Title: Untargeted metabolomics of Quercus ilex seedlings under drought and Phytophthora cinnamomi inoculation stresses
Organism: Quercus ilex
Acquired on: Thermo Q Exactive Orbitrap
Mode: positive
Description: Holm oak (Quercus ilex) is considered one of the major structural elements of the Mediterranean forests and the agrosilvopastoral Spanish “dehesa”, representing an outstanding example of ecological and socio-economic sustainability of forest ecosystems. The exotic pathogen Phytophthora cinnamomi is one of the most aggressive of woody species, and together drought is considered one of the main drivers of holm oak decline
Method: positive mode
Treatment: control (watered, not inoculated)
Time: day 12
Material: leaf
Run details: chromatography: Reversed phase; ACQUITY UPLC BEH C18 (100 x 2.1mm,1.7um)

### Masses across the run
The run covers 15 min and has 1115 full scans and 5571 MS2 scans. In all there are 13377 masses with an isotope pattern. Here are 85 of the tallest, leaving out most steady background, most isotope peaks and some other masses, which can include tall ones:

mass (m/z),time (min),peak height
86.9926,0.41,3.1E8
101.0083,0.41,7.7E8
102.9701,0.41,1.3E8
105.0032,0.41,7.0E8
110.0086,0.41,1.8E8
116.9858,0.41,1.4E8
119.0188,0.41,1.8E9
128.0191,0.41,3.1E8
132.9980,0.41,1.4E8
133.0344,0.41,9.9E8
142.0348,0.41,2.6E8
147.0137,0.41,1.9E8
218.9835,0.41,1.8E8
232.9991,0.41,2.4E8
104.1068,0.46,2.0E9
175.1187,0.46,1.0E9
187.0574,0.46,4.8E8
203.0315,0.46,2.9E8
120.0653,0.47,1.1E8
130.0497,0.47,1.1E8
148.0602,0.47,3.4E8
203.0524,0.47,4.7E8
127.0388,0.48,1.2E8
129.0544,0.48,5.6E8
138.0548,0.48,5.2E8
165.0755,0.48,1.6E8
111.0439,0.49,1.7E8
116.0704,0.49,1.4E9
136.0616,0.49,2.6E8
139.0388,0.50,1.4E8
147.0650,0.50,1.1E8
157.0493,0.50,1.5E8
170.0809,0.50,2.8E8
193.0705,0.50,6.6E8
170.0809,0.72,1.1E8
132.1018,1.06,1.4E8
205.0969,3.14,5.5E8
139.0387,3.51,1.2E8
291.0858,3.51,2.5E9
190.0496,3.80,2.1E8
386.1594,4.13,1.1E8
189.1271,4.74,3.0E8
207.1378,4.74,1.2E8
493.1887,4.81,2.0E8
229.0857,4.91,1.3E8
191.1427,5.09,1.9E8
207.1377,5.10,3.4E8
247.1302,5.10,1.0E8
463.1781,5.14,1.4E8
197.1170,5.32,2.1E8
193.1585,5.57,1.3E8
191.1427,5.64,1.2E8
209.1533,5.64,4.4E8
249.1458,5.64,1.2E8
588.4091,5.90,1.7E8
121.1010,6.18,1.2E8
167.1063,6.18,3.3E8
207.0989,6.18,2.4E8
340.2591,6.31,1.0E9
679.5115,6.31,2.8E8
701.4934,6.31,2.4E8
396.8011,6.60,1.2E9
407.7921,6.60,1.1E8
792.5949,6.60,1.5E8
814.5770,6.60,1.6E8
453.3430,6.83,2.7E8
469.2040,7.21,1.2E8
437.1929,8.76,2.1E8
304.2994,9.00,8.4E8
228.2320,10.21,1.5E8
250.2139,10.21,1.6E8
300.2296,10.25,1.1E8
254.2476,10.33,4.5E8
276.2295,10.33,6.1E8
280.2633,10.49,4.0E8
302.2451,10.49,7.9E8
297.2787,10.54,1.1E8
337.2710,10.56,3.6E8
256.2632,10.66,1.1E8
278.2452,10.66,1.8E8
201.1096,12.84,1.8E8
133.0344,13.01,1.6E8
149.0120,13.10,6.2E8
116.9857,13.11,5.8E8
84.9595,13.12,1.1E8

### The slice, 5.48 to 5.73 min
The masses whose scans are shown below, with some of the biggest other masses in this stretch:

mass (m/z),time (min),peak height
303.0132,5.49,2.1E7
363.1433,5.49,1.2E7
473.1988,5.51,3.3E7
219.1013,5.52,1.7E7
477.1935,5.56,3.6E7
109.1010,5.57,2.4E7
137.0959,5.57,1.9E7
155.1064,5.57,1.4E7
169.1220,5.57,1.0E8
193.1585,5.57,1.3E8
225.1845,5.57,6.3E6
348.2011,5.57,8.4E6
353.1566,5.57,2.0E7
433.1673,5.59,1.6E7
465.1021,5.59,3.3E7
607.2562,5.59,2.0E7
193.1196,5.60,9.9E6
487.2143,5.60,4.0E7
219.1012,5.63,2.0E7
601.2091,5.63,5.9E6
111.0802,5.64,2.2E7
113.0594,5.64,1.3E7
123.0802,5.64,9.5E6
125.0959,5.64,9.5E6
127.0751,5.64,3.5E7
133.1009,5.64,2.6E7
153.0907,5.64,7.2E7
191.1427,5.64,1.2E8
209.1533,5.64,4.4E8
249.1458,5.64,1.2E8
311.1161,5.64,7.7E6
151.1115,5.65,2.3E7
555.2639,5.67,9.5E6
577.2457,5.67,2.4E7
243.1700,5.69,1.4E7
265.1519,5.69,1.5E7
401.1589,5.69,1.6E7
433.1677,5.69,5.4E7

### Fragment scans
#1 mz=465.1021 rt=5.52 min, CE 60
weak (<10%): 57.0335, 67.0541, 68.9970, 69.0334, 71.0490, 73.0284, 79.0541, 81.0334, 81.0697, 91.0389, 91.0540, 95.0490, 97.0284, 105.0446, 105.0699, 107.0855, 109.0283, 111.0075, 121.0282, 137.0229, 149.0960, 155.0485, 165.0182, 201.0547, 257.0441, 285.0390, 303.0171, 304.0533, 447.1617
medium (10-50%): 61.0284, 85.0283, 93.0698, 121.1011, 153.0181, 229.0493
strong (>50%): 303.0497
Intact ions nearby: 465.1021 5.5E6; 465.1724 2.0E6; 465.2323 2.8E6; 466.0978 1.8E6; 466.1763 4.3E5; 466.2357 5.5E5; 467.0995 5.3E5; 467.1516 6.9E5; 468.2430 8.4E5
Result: Formula C21H20O12, ion [M+H]+. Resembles Hyperoside (c12c(O)cc(O)cc1oc(-c1ccc(O)c(O)c1)c(OC1OC(CO)C(O)C(O)C1O)c2=O) but not peak for peak; possibly an isomer. Ambiguous: Isoquercitroside (O=c1c(OC2OC(C(O)CO)C(O)C2O)c(-c2ccc(O)c(O)c2)oc2cc(O)cc(O)c12) fits too. Belongs to Flavonoids.
Peak assignments:
  m/z 303.0497 C15H11O7+
  m/z 285.0390 C15H9O6+
  m/z 257.0441 C14H9O5+
  m/z 229.0493 C13H9O4+
  m/z 201.0547 C12H9O3+
  m/z 165.0182 C8H5O4+
  m/z 155.0485 C11H7O+
  m/z 153.0181 C7H5O4+
  m/z 137.0229 C7H5O3+
  m/z 121.0282 C7H5O2+
  m/z 111.0075 C5H3O3+
  m/z 109.0283 C6H5O2+
  m/z 97.0284 C5H5O2+
  m/z 95.0490 C6H7O+
  m/z 91.0389 C3H7O3+
  m/z 85.0283 C4H5O2+
  m/z 81.0334 C5H5O+
  m/z 73.0284 C3H5O2+
  m/z 69.0334 C4H5O+
  m/z 68.9970 C3HO2+
  m/z 61.0284 C2H5O2+
  m/z 57.0335 C3H5O+

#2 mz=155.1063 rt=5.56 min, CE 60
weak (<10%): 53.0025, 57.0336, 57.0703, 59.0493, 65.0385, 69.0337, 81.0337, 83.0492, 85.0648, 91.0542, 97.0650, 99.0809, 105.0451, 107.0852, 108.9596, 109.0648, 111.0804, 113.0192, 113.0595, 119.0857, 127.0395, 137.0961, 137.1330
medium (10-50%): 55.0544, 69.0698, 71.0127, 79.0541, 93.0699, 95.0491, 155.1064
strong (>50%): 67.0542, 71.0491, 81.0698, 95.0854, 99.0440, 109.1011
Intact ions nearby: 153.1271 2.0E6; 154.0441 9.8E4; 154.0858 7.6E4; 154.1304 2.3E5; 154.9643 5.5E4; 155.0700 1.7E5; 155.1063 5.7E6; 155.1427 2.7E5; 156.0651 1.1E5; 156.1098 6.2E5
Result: Ion C9H15O2+, likely [M+H]+ of C9H14O2; structure open.
Peak assignments:
  m/z 155.1064 precursor
  m/z 137.0961 C9H13O+ (loss of H2O)
  m/z 113.0595 C6H9O2+ (loss of C3H6)
  m/z 111.0804 C7H11O+ (loss of C2H4O)
  m/z 109.1011 C8H13+ (loss of CH2O2)
  m/z 109.0648 C7H9O+ (loss of C2H6O)
  m/z 107.0852 C8H11+ (loss of CH4O2)
  m/z 99.0440 C5H7O2+ (loss of C4H8)
  m/z 95.0854 C7H11+ (loss of C2H4O2)
  m/z 95.0491 C6H7O+ (loss of C3H8O)
  m/z 93.0699 C7H9+ (loss of C2H6O2)
  m/z 91.0542 C7H7+
  m/z 83.0492 C5H7O+ (loss of C4H8O)
  m/z 81.0698 C6H9+ (loss of C3H6O2)
  m/z 79.0541 C6H7+ (loss of C3H8O2)
  m/z 71.0491 C4H7O+ (loss of C5H8O)
  m/z 71.0127 C3H3O2+ (loss of C6H12)
  m/z 69.0698 C5H9+ (loss of C4H6O2)
  m/z 67.0542 C5H7+ (loss of C4H8O2)
  m/z 65.0385 C5H5+ (loss of C4H10O2)
  m/z 59.0493 C3H7O+ (loss of C6H8O)
  m/z 57.0336 C3H5O+ (loss of C6H10O)
  m/z 55.0544 C4H7+

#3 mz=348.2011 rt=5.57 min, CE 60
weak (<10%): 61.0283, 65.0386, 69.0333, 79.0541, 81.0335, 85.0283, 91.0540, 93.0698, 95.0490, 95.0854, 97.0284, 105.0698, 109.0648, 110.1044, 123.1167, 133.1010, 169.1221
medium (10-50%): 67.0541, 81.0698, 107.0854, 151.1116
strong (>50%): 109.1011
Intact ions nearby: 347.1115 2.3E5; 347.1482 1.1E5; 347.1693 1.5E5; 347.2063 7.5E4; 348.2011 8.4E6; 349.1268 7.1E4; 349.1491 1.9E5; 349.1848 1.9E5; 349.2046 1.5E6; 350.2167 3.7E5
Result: Ion C16H30NO7+, likely [M+NH4]+ of C16H26O7; structure open.
Peak assignments:
  m/z 169.1221 C10H17O2+
  m/z 151.1116 C10H15O+
  m/z 133.1010 C10H13+
  m/z 123.1167 C9H15+
  m/z 109.1011 C8H13+
  m/z 109.0648 C7H9O+
  m/z 107.0854 C8H11+
  m/z 95.0490 C6H7O+
  m/z 85.0283 C4H5O2+
  m/z 81.0698 C6H9+
  m/z 79.0541 C6H7+
  m/z 67.0541 C5H7+

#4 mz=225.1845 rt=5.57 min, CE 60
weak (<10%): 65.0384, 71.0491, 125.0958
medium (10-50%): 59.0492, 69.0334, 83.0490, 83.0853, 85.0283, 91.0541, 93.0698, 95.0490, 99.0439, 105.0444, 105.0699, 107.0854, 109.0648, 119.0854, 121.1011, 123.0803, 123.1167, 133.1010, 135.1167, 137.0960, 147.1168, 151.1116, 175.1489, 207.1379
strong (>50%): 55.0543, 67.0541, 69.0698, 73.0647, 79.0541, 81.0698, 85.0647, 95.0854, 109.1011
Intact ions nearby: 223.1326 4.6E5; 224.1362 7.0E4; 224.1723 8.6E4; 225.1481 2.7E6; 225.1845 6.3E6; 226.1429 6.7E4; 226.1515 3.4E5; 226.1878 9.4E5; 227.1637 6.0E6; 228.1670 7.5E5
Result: The ion is C14H25O2+.
Peak assignments:
  m/z 175.1489 C13H19+
  m/z 151.1116 C10H15O+ (loss of C4H10O)
  m/z 147.1168 C11H15+
  m/z 137.0960 C9H13O+ (loss of C5H12O)
  m/z 135.1167 C10H15+ (loss of C4H10O2)
  m/z 125.0958 C8H13O+
  m/z 123.1167 C9H15+
  m/z 123.0803 C8H11O+
  m/z 121.1011 C9H13+
  m/z 119.0854 C9H11+
  m/z 109.1011 C8H13+
  m/z 109.0648 C7H9O+
  m/z 107.0854 C8H11+
  m/z 105.0699 C8H9+
  m/z 99.0439 C5H7O2+
  m/z 95.0854 C7H11+
  m/z 95.0490 C6H7O+
  m/z 93.0698 C7H9+
  m/z 91.0541 C7H7+
  m/z 85.0647 C5H9O+
  m/z 85.0283 C4H5O2+
  m/z 83.0853 C6H11+
  m/z 83.0490 C5H7O+
  m/z 81.0698 C6H9+
  m/z 79.0541 C6H7+
  m/z 73.0647 C4H9O+
  m/z 71.0491 C4H7O+
  m/z 69.0698 C5H9+
  m/z 69.0334 C4H5O+
  m/z 67.0541 C5H7+
  m/z 65.0384 C5H5+
  m/z 59.0492 C3H7O+
  m/z 55.0543 C4H7+

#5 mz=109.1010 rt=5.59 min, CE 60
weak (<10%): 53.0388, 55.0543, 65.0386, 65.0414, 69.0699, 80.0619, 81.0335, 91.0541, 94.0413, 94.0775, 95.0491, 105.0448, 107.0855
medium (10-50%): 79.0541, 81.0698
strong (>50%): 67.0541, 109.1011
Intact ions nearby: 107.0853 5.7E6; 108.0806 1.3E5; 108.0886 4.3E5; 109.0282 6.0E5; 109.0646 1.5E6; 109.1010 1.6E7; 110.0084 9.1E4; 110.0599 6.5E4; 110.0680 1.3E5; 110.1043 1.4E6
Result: Comes out with scan 2, which has this ion among its fragments, so it may be a piece formed before the scan. From this scan alone: The ion is C8H13+.
Peak assignments:
  m/z 109.1011 precursor
  m/z 81.0698 C6H9+ (loss of C2H4)
  m/z 79.0541 C6H7+ (loss of C2H6)
  m/z 69.0699 C5H9+ (loss of C3H4)
  m/z 67.0541 C5H7+ (loss of C3H6)
  m/z 65.0386 C5H5+ (loss of C3H8)
  m/z 55.0543 C4H7+ (loss of C4H6)

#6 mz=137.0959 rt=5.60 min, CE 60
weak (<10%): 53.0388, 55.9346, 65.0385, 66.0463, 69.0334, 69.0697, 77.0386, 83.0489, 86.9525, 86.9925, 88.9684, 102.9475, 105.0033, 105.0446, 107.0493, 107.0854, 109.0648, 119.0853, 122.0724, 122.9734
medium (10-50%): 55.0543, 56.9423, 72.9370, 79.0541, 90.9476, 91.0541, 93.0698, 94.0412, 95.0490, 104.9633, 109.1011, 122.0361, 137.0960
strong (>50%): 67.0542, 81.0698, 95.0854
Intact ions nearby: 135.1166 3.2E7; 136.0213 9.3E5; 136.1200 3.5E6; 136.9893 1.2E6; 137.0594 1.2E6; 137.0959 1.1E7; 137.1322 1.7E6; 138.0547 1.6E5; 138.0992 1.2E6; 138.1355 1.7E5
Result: Elutes with scan 2, and the two masses fit one molecule, C9H14O2, as [M+H]+ there and [M+H-H2O]+ here. The ion is then C9H13O+.
Peak assignments:
  m/z 137.0960 precursor
  m/z 119.0853 C9H11+ (loss of H2O)
  m/z 109.1011 C8H13+ (loss of CO)
  m/z 109.0648 C7H9O+ (loss of C2H4)
  m/z 107.0854 C8H11+ (loss of CH2O)
  m/z 107.0493 C7H7O+ (loss of C2H6)
  m/z 95.0854 C7H11+ (loss of C2H2O)
  m/z 95.0490 C6H7O+ (loss of C3H6)
  m/z 94.0412 C6H6O+•
  m/z 93.0698 C7H9+ (loss of C2H4O)
  m/z 91.0541 C7H7+ (loss of C2H6O)
  m/z 81.0698 C6H9+ (loss of C3H4O)
  m/z 79.0541 C6H7+ (loss of C3H6O)
  m/z 77.0386 C6H5+ (loss of C3H8O)
  m/z 69.0697 C5H9+ (loss of C4H4O)
  m/z 69.0334 C4H5O+ (loss of C5H8)
  m/z 67.0542 C5H7+ (loss of C4H6O)
  m/z 65.0385 C5H5+ (loss of C4H8O)
  m/z 55.0543 C4H7+ (loss of C5H6O)

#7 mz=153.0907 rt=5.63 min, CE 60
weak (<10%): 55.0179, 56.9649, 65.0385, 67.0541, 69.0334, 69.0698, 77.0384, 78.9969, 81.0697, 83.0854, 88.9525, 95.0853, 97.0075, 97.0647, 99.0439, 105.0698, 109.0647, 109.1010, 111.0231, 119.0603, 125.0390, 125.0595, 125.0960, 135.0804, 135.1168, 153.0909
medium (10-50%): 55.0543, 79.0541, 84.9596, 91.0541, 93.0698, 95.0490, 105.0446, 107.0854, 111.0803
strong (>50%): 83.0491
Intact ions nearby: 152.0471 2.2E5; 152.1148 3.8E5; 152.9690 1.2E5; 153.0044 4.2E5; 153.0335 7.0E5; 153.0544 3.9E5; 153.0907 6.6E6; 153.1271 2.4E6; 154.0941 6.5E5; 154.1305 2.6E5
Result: The ion is C9H13O2+.
Peak assignments:
  m/z 153.0909 precursor
  m/z 111.0803 C7H11O+ (loss of C2H2O)
  m/z 109.0647 C7H9O+ (loss of C2H4O)
  m/z 107.0854 C8H11+ (loss of CH2O2)
  m/z 105.0698 C8H9+ (loss of CH4O2)
  m/z 95.0490 C6H7O+ (loss of C3H6O)
  m/z 93.0698 C7H9+ (loss of C2H4O2)
  m/z 91.0541 C7H7+ (loss of C2H6O2)
  m/z 83.0491 C5H7O+ (loss of C4H6O)
  m/z 81.0697 C6H9+ (loss of C3H4O2)
  m/z 79.0541 C6H7+ (loss of C3H6O2)
  m/z 69.0334 C4H5O+ (loss of C5H8O)
  m/z 67.0541 C5H7+ (loss of C4H6O2)
  m/z 65.0385 C5H5+ (loss of C4H8O2)
  m/z 55.0543 C4H7+ (loss of C5H6O2)

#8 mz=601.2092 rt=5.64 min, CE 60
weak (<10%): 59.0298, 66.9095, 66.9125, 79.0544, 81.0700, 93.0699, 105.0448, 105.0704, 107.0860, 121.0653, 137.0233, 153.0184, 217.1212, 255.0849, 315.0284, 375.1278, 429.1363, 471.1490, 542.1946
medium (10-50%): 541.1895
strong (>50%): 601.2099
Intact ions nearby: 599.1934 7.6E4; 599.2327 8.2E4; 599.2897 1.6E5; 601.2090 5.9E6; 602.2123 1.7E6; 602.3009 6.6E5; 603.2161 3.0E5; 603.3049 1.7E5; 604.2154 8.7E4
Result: Ion C25H38NaO15+, likely [M+Na]+ of C25H38O15; structure open.
Peak assignments:
  m/z 601.2099 precursor
  m/z 541.1895 C23H34NaO13+ (loss of C2H4O2)
  m/z 471.1490 C21H27O12+
  m/z 429.1363 C17H26NaO11+
  m/z 375.1278 C16H23O10+
  m/z 217.1212 C14H17O2+
  m/z 153.0184 C7H5O4+
  m/z 137.0233 C7H5O3+
  m/z 121.0653 C8H9O+
  m/z 107.0860 C8H11+
  m/z 105.0704 C8H9+
  m/z 93.0699 C7H9+
  m/z 81.0700 C6H9+
  m/z 79.0544 C6H7+

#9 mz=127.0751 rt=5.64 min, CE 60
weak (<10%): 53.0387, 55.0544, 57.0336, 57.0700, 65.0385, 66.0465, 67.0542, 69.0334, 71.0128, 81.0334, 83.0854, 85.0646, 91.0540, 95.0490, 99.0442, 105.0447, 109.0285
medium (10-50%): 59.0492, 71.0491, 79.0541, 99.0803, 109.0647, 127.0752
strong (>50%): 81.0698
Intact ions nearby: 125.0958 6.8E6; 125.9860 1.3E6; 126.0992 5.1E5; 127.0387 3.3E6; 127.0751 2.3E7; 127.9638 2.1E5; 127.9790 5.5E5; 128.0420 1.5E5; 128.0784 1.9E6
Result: The ion is C7H11O2+. Possibly formed in the source.
Peak assignments:
  m/z 127.0752 precursor
  m/z 109.0647 C7H9O+ (loss of H2O)
  m/z 99.0803 C6H11O+ (loss of CO)
  m/z 85.0646 C5H9O+ (loss of C2H2O)
  m/z 81.0698 C6H9+ (loss of CH2O2)
  m/z 81.0334 C5H5O+ (loss of C2H6O)
  m/z 79.0541 C6H7+ (loss of CH4O2)
  m/z 71.0491 C4H7O+ (loss of C3H4O)
  m/z 69.0334 C4H5O+ (loss of C3H6O)
  m/z 59.0492 C3H7O+ (loss of C4H4O)
  m/z 53.0387 C4H5+ (loss of C3H6O2)

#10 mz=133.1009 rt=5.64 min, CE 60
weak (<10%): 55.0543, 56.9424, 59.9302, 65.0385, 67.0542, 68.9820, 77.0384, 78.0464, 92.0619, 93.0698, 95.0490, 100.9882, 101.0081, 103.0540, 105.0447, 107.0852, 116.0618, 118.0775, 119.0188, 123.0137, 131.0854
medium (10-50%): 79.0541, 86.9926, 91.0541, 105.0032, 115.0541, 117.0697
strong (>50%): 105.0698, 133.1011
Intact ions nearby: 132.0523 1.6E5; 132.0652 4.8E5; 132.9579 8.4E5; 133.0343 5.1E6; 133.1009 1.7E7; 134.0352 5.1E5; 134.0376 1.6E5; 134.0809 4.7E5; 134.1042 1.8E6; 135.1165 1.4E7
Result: The ion is C10H13+. Likely class: Benzene and substituted derivatives.
Peak assignments:
  m/z 133.1011 precursor
  m/z 118.0775 C9H10+•
  m/z 117.0697 C9H9+ (loss of CH4)
  m/z 105.0698 C8H9+ (loss of C2H4)
  m/z 103.0540 C8H7+ (loss of C2H6)
  m/z 93.0698 C7H9+ (loss of C3H4)
  m/z 91.0541 C7H7+ (loss of C3H6)
  m/z 79.0541 C6H7+ (loss of C4H6)
  m/z 77.0384 C6H5+ (loss of C4H8)

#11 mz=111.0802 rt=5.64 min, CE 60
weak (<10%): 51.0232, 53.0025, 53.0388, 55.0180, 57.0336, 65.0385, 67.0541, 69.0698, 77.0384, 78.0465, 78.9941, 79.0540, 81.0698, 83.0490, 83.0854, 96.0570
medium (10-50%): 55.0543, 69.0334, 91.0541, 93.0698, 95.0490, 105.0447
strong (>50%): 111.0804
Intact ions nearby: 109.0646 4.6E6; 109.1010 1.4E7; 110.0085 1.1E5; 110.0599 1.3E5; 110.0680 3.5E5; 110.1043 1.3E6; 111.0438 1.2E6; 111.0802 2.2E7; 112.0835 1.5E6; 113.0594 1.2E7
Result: The ion is C7H11O+.
Peak assignments:
  m/z 111.0804 precursor
  m/z 95.0490 C6H7O+ (loss of CH4)
  m/z 93.0698 C7H9+ (loss of H2O)
  m/z 83.0854 C6H11+ (loss of CO)
  m/z 83.0490 C5H7O+ (loss of C2H4)
  m/z 81.0698 C6H9+ (loss of CH2O)
  m/z 79.0540 C6H7+ (loss of CH4O)
  m/z 77.0384 C6H5+
  m/z 69.0698 C5H9+ (loss of C2H2O)
  m/z 69.0334 C4H5O+ (loss of C3H6)
  m/z 67.0541 C5H7+ (loss of C2H4O)
  m/z 65.0385 C5H5+ (loss of C2H6O)
  m/z 55.0543 C4H7+ (loss of C3H4O)
  m/z 55.0180 C3H3O+ (loss of C4H8)
  m/z 53.0388 C4H5+ (loss of C3H6O)

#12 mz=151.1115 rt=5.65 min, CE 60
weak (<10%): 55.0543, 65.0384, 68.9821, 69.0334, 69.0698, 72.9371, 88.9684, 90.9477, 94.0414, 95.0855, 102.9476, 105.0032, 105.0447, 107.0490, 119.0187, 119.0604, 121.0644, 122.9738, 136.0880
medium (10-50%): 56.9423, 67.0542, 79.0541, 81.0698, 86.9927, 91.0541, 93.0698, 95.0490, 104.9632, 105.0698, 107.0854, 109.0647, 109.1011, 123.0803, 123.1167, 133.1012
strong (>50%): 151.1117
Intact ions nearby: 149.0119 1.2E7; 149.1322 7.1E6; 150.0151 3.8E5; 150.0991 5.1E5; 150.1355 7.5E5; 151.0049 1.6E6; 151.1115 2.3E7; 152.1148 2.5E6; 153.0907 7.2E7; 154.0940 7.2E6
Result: The ion is C10H15O+.
Peak assignments:
  m/z 151.1117 precursor
  m/z 133.1012 C10H13+ (loss of H2O)
  m/z 123.1167 C9H15+ (loss of CO)
  m/z 123.0803 C8H11O+ (loss of C2H4)
  m/z 121.0644 C8H9O+ (loss of C2H6)
  m/z 109.1011 C8H13+ (loss of C2H2O)
  m/z 109.0647 C7H9O+ (loss of C3H6)
  m/z 107.0854 C8H11+ (loss of C2H4O)
  m/z 107.0490 C7H7O+ (loss of C3H8)
  m/z 105.0698 C8H9+ (loss of C2H6O)
  m/z 95.0855 C7H11+ (loss of C3H4O)
  m/z 95.0490 C6H7O+ (loss of C4H8)
  m/z 93.0698 C7H9+ (loss of C3H6O)
  m/z 91.0541 C7H7+ (loss of C3H8O)
  m/z 81.0698 C6H9+ (loss of C4H6O)
  m/z 79.0541 C6H7+ (loss of C4H8O)
  m/z 69.0698 C5H9+ (loss of C5H6O)
  m/z 69.0334 C4H5O+ (loss of C6H10)
  m/z 67.0542 C5H7+ (loss of C5H8O)
  m/z 65.0384 C5H5+ (loss of C5H10O)
  m/z 55.0543 C4H7+ (loss of C6H8O)

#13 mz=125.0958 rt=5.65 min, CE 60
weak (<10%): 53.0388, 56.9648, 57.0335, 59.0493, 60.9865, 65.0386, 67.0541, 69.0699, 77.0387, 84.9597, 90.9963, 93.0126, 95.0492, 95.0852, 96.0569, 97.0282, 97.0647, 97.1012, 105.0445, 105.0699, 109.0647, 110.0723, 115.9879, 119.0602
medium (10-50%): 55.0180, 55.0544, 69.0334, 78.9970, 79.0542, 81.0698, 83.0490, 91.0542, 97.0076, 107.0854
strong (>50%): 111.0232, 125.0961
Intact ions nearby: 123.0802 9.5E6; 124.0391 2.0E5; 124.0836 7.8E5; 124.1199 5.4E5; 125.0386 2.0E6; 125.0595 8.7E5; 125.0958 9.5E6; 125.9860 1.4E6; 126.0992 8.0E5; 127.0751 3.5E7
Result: The ion is C8H13O+.
Peak assignments:
  m/z 125.0961 precursor
  m/z 107.0854 C8H11+ (loss of H2O)
  m/z 97.1012 C7H13+ (loss of CO)
  m/z 97.0647 C6H9O+ (loss of C2H4)
  m/z 95.0852 C7H11+ (loss of CH2O)
  m/z 95.0492 C6H7O+ (loss of C2H6)
  m/z 91.0542 C7H7+
  m/z 83.0490 C5H7O+ (loss of C3H6)
  m/z 81.0698 C6H9+ (loss of C2H4O)
  m/z 79.0542 C6H7+ (loss of C2H6O)
  m/z 69.0699 C5H9+ (loss of C3H4O)
  m/z 69.0334 C4H5O+ (loss of C4H8)
  m/z 67.0541 C5H7+ (loss of C3H6O)
  m/z 65.0386 C5H5+ (loss of C3H8O)
  m/z 55.0544 C4H7+ (loss of C4H6O)
  m/z 55.0180 C3H3O+ (loss of C5H10)

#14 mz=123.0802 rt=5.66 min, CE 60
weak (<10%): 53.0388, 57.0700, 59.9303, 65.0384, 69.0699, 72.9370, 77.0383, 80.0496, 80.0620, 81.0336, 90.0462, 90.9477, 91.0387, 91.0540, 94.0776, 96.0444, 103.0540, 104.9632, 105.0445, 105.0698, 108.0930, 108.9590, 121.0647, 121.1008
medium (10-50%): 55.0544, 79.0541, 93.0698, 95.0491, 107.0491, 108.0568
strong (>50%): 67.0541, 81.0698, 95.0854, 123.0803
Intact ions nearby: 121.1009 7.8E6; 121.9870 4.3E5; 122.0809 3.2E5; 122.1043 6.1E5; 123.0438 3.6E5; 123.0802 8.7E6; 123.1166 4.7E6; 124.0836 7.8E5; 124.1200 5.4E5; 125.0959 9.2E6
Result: Elutes with scan 12, whose fragments include this mass, so it may be a piece formed before the scan. Going by this scan only: The ion is C8H11O+. Likely class: Phenols.
Peak assignments:
  m/z 123.0803 precursor
  m/z 108.0568 C7H8O+•
  m/z 107.0491 C7H7O+ (loss of CH4)
  m/z 105.0698 C8H9+ (loss of H2O)
  m/z 95.0854 C7H11+ (loss of CO)
  m/z 95.0491 C6H7O+ (loss of C2H4)
  m/z 93.0698 C7H9+ (loss of CH2O)
  m/z 91.0540 C7H7+ (loss of CH4O)
  m/z 81.0698 C6H9+ (loss of C2H2O)
  m/z 79.0541 C6H7+ (loss of C2H4O)
  m/z 77.0383 C6H5+ (loss of C2H6O)
  m/z 67.0541 C5H7+ (loss of C3H4O)
  m/z 65.0384 C5H5+ (loss of C3H6O)
  m/z 55.0544 C4H7+ (loss of C4H4O)

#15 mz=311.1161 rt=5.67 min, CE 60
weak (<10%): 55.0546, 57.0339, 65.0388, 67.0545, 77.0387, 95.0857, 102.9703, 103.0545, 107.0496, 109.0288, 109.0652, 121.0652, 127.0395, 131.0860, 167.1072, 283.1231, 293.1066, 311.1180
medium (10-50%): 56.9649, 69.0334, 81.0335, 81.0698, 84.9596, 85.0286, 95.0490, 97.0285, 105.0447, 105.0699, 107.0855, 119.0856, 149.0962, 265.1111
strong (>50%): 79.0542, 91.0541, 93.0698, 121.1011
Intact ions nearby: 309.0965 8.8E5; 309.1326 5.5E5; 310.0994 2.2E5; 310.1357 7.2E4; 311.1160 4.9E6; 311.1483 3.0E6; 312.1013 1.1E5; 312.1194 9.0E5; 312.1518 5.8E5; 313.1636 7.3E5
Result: Neutral losses: CH2O2 to 265.1111. Low-mass fragments fit 149.0962 C10H13O+, 121.1011 C9H13+, 121.0652 C8H9O+, 119.0856 C9H11+, 107.0855 C8H11+, 105.0699 C8H9+, 105.0447 C6H5N2+, 103.0545 C8H7+, 97.0285 C5H5O2+, 95.0857 C7H11+, 95.0490 C6H7O+, 93.0698 C7H9+, 91.0541 C7H7+, 85.0286 C4H5O2+, 81.0698 C6H9+, 81.0335 C5H5O+, 79.0542 C6H7+, 77.0387 C6H5+, 69.0334 C4H5O+, 67.0545 C5H7+, 65.0388 C5H5+, 57.0339 C3H5O+, 55.0546 C4H7+. Often a marker: 91.0541 (benzyl or tropylium); isomers are possible. Formula: undetermined. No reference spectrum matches.

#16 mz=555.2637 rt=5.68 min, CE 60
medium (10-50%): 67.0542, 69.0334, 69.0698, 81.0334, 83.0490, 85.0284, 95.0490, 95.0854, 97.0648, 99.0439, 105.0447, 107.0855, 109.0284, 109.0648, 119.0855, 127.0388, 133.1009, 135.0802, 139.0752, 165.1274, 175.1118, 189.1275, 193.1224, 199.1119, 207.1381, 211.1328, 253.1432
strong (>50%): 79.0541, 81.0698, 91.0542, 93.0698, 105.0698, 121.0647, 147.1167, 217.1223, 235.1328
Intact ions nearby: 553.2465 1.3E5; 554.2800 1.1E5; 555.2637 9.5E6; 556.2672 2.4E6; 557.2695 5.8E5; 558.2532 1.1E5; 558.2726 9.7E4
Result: Formula C24H42O14 ([M+H]+), rings plus double bonds: 4. No structure assigned.
Peak assignments:
  m/z 253.1432 C14H21O4+
  m/z 235.1328 C14H19O3+
  m/z 217.1223 C14H17O2+
  m/z 211.1328 C12H19O3+
  m/z 207.1381 C13H19O2+
  m/z 199.1119 C14H15O+
  m/z 193.1224 C12H17O2+
  m/z 189.1275 C13H17O+
  m/z 175.1118 C12H15O+
  m/z 165.1274 C11H17O+
  m/z 147.1167 C11H15+
  m/z 139.0752 C8H11O2+
  m/z 135.0802 C9H11O+
  m/z 133.1009 C10H13+
  m/z 127.0388 C6H7O3+
  m/z 121.0647 C8H9O+
  m/z 119.0855 C9H11+
  m/z 109.0648 C7H9O+
  m/z 109.0284 C6H5O2+
  m/z 107.0855 C8H11+
  m/z 105.0698 C8H9+
  m/z 99.0439 C5H7O2+
  m/z 97.0648 C6H9O+
  m/z 95.0854 C7H11+
  m/z 95.0490 C6H7O+
  m/z 93.0698 C7H9+
  m/z 91.0542 C7H7+
  m/z 85.0284 C4H5O2+
  m/z 83.0490 C5H7O+
  m/z 81.0698 C6H9+
  m/z 81.0334 C5H5O+
  m/z 79.0541 C6H7+
  m/z 69.0698 C5H9+
  m/z 69.0334 C4H5O+
  m/z 67.0542 C5H7+

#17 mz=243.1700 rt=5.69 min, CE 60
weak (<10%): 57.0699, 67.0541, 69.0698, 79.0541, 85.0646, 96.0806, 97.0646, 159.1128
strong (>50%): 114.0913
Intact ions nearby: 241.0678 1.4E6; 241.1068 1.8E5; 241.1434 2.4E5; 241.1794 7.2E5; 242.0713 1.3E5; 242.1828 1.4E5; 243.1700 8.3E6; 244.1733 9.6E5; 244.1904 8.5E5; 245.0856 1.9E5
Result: Ion C12H23N2O3+, likely [M+H]+ of C12H22N2O3; structure open. Likely class: Fatty Acyls.
Peak assignments:
  m/z 114.0913 C6H12NO+
  m/z 96.0806 C6H10N+
  m/z 79.0541 C6H7+
  m/z 69.0698 C5H9+
  m/z 57.0699 C4H9+

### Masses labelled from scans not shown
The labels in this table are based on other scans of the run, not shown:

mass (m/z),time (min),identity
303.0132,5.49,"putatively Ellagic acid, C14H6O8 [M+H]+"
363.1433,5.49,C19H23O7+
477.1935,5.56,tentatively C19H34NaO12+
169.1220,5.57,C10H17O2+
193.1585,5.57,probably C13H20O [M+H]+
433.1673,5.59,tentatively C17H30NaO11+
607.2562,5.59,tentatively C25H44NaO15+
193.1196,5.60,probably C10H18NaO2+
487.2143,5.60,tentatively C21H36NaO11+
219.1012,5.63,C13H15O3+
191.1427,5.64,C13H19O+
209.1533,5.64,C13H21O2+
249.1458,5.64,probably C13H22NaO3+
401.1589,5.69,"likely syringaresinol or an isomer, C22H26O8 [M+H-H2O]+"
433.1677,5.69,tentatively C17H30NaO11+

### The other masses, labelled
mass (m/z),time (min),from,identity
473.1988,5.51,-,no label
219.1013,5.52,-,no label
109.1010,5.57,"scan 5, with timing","C8H13+, probably an in-source fragment of the molecule that gives 155.1064 (C9H14O2)"
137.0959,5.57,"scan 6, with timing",probably [M+H-H2O]+ of the molecule that gives 155.1064 (C9H14O2)
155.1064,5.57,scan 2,probably C9H14O2 [M+H]+
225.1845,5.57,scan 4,C14H25O2+
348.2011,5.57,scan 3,probably C16H26O7 [M+NH4]+
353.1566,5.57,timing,probably [M+Na]+ of the molecule that gives 348.2011 (C16H26O7)
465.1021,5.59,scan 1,"tentatively Hyperoside or an isomer, C21H20O12 [M+H]+"
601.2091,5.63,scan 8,probably C25H38O15 [M+Na]+
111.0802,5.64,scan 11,C7H11O+
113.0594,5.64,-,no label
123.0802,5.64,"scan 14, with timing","C8H11O+, probably an in-source fragment of the molecule that gives 151.1115 (C10H15O+)"
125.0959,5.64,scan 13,C8H13O+
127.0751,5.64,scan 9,C7H11O2+
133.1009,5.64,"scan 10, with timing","C10H13+, probably an in-source fragment of the molecule that gives 151.1115 (C10H15O+)"
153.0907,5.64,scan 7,C9H13O2+
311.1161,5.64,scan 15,no label
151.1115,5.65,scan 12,C10H15O+
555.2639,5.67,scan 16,probably C24H42O14 [M+H]+
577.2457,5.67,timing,probably [M+Na]+ of the molecule that gives 555.2639 (C24H42O14)
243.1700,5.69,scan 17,probably C12H22N2O3 [M+H]+
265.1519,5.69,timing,probably [M+Na]+ of the molecule that gives 243.1700 (C12H22N2O3)

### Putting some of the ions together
- At 5.57 min, 3 masses probably come from one molecule, C9H14O2: 155.1064 [M+H]+, 137.0959 [M+H-H2O]+ and 109.1010 fragment.
- At 5.57 min, 2 masses probably come from one molecule, C16H26O7: 348.2011 [M+NH4]+ and 353.1566 [M+Na]+.
- At 5.67 min, 2 masses probably come from one molecule, C24H42O14: 555.2639 [M+H]+ and 577.2457 [M+Na]+.
- At 5.69 min, 2 masses probably come from one molecule, C12H22N2O3: 243.1700 [M+H]+ and 265.1519 [M+Na]+.